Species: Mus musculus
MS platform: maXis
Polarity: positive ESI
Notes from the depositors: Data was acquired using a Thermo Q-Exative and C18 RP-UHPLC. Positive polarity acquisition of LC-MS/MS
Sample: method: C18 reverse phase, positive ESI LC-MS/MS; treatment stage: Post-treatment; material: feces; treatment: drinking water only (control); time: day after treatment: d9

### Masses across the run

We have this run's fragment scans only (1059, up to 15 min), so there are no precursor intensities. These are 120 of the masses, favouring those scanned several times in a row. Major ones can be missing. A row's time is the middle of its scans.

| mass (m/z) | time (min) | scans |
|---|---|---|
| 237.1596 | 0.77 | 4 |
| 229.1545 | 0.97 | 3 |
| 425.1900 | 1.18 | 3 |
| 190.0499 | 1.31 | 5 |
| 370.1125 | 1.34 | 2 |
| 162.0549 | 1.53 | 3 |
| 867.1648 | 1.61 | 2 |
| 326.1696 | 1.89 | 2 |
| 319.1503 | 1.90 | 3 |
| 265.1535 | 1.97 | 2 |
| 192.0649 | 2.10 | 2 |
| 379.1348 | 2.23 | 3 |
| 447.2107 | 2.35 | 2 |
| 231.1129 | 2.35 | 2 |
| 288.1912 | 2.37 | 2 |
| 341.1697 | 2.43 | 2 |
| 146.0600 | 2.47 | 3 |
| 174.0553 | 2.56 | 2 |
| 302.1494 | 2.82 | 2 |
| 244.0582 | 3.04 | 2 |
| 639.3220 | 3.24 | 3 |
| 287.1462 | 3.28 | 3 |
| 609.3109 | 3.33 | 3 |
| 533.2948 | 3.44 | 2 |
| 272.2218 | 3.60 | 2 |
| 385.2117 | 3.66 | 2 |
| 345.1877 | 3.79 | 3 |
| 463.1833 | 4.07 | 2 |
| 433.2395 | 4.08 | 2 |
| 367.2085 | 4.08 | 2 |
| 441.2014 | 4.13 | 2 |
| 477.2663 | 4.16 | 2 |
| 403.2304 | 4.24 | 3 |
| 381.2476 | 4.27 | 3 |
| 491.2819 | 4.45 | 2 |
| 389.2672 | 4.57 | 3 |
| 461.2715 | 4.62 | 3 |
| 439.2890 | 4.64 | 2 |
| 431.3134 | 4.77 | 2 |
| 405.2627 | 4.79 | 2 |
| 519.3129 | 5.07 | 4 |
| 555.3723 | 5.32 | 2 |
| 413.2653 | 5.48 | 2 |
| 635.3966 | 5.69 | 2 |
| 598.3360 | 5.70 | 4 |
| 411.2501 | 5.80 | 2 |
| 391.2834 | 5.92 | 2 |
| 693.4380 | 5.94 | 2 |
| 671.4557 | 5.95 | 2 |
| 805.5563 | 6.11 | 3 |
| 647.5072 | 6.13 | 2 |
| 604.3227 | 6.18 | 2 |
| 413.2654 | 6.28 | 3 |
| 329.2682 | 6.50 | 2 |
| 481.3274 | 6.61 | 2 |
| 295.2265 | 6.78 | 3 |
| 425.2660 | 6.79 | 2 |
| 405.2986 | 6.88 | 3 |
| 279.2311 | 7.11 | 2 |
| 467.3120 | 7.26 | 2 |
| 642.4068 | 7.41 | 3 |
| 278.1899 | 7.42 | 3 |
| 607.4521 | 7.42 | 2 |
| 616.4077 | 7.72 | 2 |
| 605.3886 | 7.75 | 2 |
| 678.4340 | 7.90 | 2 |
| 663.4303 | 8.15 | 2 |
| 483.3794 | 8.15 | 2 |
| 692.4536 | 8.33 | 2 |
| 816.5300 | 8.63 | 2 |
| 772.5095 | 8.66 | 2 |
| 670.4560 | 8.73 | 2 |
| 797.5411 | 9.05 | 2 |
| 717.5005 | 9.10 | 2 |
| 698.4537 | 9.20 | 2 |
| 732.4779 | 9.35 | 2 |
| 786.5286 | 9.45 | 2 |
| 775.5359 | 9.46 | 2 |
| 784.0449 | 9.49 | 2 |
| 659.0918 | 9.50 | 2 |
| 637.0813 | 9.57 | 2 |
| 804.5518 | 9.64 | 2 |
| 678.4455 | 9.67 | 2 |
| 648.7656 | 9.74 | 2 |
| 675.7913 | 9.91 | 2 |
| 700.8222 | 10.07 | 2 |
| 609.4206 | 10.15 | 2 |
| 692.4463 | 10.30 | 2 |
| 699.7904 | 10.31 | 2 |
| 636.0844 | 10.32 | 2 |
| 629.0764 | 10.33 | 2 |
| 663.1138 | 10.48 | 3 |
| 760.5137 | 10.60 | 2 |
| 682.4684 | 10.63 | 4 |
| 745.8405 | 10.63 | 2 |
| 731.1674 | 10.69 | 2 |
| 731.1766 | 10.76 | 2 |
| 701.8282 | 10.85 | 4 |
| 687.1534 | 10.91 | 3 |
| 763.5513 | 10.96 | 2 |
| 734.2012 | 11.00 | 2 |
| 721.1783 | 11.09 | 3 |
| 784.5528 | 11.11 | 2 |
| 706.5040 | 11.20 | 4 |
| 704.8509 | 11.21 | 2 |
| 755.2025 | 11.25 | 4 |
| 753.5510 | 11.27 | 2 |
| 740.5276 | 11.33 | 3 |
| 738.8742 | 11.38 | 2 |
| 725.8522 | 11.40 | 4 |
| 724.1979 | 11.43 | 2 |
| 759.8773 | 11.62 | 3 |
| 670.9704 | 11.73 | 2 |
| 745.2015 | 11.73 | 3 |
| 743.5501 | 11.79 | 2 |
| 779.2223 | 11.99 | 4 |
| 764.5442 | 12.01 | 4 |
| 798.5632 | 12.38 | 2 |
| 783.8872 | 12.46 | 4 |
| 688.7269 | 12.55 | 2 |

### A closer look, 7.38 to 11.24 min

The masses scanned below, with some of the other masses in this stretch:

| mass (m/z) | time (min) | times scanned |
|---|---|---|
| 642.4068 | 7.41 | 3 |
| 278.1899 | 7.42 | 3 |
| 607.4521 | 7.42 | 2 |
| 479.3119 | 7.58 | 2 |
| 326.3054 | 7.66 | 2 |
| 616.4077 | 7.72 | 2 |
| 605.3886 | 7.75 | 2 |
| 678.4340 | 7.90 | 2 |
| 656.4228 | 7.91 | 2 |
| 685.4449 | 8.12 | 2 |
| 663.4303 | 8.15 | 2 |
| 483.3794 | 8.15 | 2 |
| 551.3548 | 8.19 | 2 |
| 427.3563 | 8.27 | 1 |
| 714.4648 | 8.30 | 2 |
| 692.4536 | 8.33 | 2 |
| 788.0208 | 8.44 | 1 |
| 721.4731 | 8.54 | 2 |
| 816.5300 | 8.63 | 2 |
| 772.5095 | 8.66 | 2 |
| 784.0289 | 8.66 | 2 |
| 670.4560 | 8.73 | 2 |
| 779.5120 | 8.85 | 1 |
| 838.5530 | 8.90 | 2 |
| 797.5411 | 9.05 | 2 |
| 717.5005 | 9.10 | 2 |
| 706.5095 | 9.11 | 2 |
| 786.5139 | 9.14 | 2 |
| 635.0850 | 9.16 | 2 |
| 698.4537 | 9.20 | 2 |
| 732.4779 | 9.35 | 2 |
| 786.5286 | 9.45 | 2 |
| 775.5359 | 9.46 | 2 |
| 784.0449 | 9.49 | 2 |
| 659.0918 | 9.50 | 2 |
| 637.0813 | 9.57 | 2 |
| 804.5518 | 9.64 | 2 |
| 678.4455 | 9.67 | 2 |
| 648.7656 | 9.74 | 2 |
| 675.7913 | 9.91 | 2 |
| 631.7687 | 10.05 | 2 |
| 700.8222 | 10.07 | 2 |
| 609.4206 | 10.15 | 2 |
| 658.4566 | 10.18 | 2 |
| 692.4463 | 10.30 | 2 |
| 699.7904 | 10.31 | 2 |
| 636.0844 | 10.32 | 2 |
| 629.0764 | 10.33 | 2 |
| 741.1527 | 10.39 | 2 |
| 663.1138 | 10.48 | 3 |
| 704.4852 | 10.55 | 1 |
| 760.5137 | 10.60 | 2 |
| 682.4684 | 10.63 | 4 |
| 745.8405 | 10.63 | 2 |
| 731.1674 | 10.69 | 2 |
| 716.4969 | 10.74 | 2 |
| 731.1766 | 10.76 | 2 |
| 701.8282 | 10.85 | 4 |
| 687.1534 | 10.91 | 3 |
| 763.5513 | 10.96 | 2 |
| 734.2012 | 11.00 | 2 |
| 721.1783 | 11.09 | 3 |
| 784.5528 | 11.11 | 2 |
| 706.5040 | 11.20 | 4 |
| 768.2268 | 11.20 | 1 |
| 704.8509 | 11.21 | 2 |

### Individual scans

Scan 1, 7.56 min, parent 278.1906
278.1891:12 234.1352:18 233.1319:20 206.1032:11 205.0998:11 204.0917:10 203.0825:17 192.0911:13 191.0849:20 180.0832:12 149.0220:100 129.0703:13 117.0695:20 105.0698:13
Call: Best ion formula, uncertain: C20H24N+. Much of the strong signal is not assigned to this ion.

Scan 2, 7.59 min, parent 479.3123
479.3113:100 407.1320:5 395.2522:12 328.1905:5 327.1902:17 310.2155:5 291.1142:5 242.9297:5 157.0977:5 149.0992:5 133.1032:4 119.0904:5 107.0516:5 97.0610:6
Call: Best ion formula, uncertain: C29H44NaO4+. This scan alone may not settle the call.

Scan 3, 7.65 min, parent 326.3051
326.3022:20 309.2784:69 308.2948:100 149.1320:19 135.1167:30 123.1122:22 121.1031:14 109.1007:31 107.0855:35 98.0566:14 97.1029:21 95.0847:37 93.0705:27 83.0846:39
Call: The ion is C20H40NO2+. Confidence 1.00.
Peaks:
  83.0846 C6H11+
  93.0705 C7H9+
  95.0847 C7H11+
  107.0855 C8H11+
  109.1007 C8H13+
  135.1167 C10H15+
  149.1320 C11H17+
  308.2948 C20H38NO+ (loss of H2O)
  309.2784 C20H37O2+ (loss of NH3)
  326.3022 C20H40NO2+ (precursor)

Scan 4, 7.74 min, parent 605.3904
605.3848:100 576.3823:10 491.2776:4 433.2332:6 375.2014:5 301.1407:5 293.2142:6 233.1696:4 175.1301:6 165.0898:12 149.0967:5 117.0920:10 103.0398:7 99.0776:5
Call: Small ions: 149.0967 C10H13O+. Formula: undetermined. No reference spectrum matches.

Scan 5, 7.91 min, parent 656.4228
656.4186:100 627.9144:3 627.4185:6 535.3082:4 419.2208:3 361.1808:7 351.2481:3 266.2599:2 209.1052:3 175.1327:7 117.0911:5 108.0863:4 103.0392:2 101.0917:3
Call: Small ions: 103.0392 C4H7O3+. Formula: undetermined. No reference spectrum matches.

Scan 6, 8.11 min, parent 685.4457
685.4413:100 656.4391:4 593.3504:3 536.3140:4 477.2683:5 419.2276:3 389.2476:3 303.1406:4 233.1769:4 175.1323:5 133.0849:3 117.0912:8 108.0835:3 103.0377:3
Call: Small ions: 103.0377 C4H7O3+. Formula: undetermined. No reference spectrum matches.

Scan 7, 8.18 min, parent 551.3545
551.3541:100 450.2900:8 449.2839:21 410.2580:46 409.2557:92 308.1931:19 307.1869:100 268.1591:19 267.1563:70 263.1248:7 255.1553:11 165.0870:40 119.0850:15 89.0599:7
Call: C29H52NaO8+; most likely C29H52O8 as [M+Na]+. No structure assigned. Confidence 0.91.
Peaks:
  119.0850 C9H11+
  165.0870 C8H14NaO2+
  255.1553 C12H24NaO4+
  263.1248 C13H20NaO4+
  267.1563 C13H24NaO4+
  307.1869 C16H28NaO4+
  449.2839 C24H42NaO6+
  551.3541 C29H52NaO8+ (precursor)

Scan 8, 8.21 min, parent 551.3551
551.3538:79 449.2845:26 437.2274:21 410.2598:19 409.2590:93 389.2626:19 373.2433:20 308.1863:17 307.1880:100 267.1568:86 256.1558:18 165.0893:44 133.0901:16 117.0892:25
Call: C29H52NaO8+; most likely C29H52O8 as [M+Na]+. No structure assigned. This scan alone may not settle the call. Confidence 0.92.
Peaks:
  165.0893 C8H14NaO2+
  389.2626 C22H38NaO4+
  409.2590 C23H37O6+
  449.2845 C24H42NaO6+
  551.3538 C29H52NaO8+ (precursor)

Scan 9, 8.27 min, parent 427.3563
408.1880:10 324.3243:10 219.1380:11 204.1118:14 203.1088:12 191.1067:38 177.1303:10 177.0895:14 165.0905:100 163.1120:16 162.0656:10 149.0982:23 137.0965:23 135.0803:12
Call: The ion is C29H47O2+. Confidence 0.94.
Ranked candidates for C29H46O2 [M+H]+:
  Cc1c(C)c2c(c(C)c1O)CCC(C)(CCCC(C)CC=CC(C)C=CCC(C)C)O2: 0.10
  CC(C)=CCCC(C)=CCCC(C)CCCC1(C)CCc2c(C)c(O)c(C)c(C)c2O1: 0.07
  none of these: 0.83
Peaks:
  135.0803 C9H11O+
  137.0965 C9H13O+
  163.1120 C11H15O+
  165.0905 C10H13O2+
  177.0895 C11H13O2+
  191.1067 C12H15O2+
  219.1380 C14H19O2+

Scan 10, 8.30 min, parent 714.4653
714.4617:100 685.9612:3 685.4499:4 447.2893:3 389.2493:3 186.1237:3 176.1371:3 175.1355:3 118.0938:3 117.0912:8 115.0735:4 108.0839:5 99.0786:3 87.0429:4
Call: Small ions: 87.0429 C4H7O2+. Formula: undetermined. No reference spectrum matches.

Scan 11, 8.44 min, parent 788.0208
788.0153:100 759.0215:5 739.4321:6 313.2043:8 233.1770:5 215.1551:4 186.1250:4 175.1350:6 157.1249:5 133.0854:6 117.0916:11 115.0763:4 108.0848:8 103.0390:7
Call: Small ions: 117.0916 C6H13O2+, 115.0763 C6H11O2+, 103.0390 C4H7O3+. Formula: undetermined. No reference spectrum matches.

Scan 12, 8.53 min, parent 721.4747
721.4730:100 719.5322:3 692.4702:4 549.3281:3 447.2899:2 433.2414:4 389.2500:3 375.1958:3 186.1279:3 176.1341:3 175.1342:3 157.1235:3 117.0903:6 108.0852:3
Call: Formula: undetermined. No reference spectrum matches.

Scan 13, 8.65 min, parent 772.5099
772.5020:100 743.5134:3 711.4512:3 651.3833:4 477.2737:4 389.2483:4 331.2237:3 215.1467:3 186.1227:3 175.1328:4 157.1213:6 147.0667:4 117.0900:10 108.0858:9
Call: Formula: undetermined. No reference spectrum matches.

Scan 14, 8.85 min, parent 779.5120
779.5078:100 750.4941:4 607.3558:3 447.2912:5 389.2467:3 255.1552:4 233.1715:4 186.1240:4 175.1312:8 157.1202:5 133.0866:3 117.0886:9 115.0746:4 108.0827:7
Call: Formula: undetermined. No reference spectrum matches.

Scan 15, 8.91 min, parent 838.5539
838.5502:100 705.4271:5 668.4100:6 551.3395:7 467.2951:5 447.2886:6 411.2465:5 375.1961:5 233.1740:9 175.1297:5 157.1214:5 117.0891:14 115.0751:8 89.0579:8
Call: Formula: undetermined. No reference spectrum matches.

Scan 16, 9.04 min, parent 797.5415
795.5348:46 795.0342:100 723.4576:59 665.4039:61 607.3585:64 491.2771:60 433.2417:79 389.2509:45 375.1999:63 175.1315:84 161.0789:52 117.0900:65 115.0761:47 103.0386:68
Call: Small ions: 115.0761 C6H11O2+, 103.0386 C4H7O3+. Formula: undetermined. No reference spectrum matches.

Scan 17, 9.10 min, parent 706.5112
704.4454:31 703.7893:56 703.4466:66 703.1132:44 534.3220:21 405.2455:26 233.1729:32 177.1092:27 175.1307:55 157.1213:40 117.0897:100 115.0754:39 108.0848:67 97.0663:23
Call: Formula: undetermined. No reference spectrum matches.

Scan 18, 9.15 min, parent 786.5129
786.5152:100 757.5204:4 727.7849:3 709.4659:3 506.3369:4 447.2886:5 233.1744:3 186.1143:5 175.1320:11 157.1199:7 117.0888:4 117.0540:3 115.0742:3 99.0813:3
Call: Small ions: 117.0540 C5H9O3+, 99.0813 C6H11O+. Formula: undetermined. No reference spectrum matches.

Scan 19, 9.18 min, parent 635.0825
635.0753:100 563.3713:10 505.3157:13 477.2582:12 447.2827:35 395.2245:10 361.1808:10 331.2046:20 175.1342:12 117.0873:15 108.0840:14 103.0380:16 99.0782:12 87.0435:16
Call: Small ions: 103.0380 C4H7O3+, 87.0435 C4H7O2+. Formula: undetermined. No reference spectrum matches.

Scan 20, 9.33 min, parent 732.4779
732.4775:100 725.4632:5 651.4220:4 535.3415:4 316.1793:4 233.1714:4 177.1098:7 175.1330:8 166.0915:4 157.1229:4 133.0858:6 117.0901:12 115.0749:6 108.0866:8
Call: Small ions: 157.1229 C9H17O2+. Formula: undetermined. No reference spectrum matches.

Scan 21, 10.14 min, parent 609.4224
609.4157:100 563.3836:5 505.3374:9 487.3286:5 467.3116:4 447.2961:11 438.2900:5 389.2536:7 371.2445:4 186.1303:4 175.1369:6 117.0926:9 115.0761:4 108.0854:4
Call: Mass differences fit C2H6O to 563.3836. Small ions: 115.0761 C6H11O2+. Formula: undetermined. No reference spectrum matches.

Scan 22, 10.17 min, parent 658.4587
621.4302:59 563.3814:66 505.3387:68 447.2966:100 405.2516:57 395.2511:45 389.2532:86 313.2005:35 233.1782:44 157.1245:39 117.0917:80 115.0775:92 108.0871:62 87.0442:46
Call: Small ions: 117.0917 C6H13O2+, 87.0442 C4H7O2+. Formula: undetermined. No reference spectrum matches.

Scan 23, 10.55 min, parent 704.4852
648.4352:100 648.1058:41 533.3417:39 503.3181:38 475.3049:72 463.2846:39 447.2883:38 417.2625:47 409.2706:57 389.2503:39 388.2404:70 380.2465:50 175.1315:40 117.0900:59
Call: Formula: undetermined. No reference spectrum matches.

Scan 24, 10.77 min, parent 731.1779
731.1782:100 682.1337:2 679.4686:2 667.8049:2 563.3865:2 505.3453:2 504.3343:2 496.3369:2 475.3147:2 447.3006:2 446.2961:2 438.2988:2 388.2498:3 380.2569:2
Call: Best ion formula, uncertain: C32H36NaO18+. This scan alone may not settle the call.

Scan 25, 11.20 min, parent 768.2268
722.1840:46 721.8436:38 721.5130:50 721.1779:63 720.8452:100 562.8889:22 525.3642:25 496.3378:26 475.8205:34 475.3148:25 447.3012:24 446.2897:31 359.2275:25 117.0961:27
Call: Mass differences fit C2H6O to 722.1840. Formula: undetermined. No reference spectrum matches.

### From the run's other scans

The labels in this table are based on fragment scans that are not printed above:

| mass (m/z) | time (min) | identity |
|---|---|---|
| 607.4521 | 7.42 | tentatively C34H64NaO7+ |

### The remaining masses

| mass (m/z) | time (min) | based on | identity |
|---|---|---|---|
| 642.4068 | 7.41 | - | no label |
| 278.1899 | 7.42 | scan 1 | tentatively C20H24N+ (the spectrum may be mixed) |
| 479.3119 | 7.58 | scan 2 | tentatively C29H44NaO4+ |
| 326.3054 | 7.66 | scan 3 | C20H40NO2+ |
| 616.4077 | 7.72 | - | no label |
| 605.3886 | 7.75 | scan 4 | no label |
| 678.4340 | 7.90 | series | likely a PEG-type polymer or detergent, one of a series with steps of C2H4O |
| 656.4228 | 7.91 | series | likely a PEG-type polymer or detergent, one of a series with steps of C2H4O |
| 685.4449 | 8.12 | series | likely a PEG-type polymer or detergent, one of a series with steps of C2H4O |
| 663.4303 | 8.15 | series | likely a PEG-type polymer or detergent, one of a series with steps of C2H4O |
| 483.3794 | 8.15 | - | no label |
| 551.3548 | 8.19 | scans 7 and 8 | probably C29H52O8 [M+Na]+ |
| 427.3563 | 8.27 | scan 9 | C29H47O2+ |
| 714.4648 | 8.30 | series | likely a PEG-type polymer or detergent, one of a series with steps of C2H4O |
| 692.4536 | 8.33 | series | likely a PEG-type polymer or detergent, one of a series with steps of C2H4O |
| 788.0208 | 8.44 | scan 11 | no label |
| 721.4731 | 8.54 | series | likely a PEG-type polymer or detergent, one of a series with steps of C2H4O |
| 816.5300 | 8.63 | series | likely a PEG-type polymer or detergent, one of a series with steps of C2H4O |
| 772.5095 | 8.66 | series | likely a PEG-type polymer or detergent, one of a series with steps of C2H4O |
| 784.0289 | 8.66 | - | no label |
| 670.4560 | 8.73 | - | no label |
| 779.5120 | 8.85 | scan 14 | no label |
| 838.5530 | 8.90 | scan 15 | no label |
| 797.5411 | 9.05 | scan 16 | no label |
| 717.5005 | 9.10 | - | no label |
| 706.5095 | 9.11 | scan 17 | no label |
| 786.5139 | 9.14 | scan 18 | no label |
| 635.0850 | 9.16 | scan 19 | no label |
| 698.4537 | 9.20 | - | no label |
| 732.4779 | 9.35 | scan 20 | no label |
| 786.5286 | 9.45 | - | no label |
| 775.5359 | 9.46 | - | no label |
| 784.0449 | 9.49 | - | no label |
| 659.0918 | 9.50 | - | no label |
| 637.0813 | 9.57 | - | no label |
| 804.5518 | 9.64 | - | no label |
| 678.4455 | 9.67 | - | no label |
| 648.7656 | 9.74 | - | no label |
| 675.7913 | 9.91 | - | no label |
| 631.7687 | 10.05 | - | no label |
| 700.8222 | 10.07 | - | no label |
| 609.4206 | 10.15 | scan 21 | no label |
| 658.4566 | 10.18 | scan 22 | no label |
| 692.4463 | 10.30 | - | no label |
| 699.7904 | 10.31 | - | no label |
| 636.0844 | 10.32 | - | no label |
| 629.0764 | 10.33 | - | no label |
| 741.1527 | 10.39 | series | likely a PEG-type polymer or detergent, one of a series with steps of C2H4O |
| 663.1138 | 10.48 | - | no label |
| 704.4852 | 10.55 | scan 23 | no label |
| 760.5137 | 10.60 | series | likely a PEG-type polymer or detergent, one of a series with steps of C2H4O |
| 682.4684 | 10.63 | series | likely a PEG-type polymer or detergent, one of a series with steps of C2H4O |
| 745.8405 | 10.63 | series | likely a PEG-type polymer or detergent, one of a series with steps of C2H4O |
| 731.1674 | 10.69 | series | likely a PEG-type polymer or detergent, one of a series with steps of C2H4O |
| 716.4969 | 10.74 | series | likely a PEG-type polymer or detergent, one of a series with steps of C2H4O |
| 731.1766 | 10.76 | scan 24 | tentatively C32H36NaO18+, in a PEG-type series, so probably a contaminant |
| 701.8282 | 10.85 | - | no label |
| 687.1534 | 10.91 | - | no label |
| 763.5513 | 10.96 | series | likely a PEG-type polymer or detergent, one of a series with steps of C2H4O |
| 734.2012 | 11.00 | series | likely a PEG-type polymer or detergent, one of a series with steps of C2H4O |
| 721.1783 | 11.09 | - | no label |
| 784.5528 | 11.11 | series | likely a PEG-type polymer or detergent, one of a series with steps of C2H4O |
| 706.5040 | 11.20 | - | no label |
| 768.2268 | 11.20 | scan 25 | no label |
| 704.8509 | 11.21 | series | likely a PEG-type polymer or detergent, one of a series with steps of C2H4O |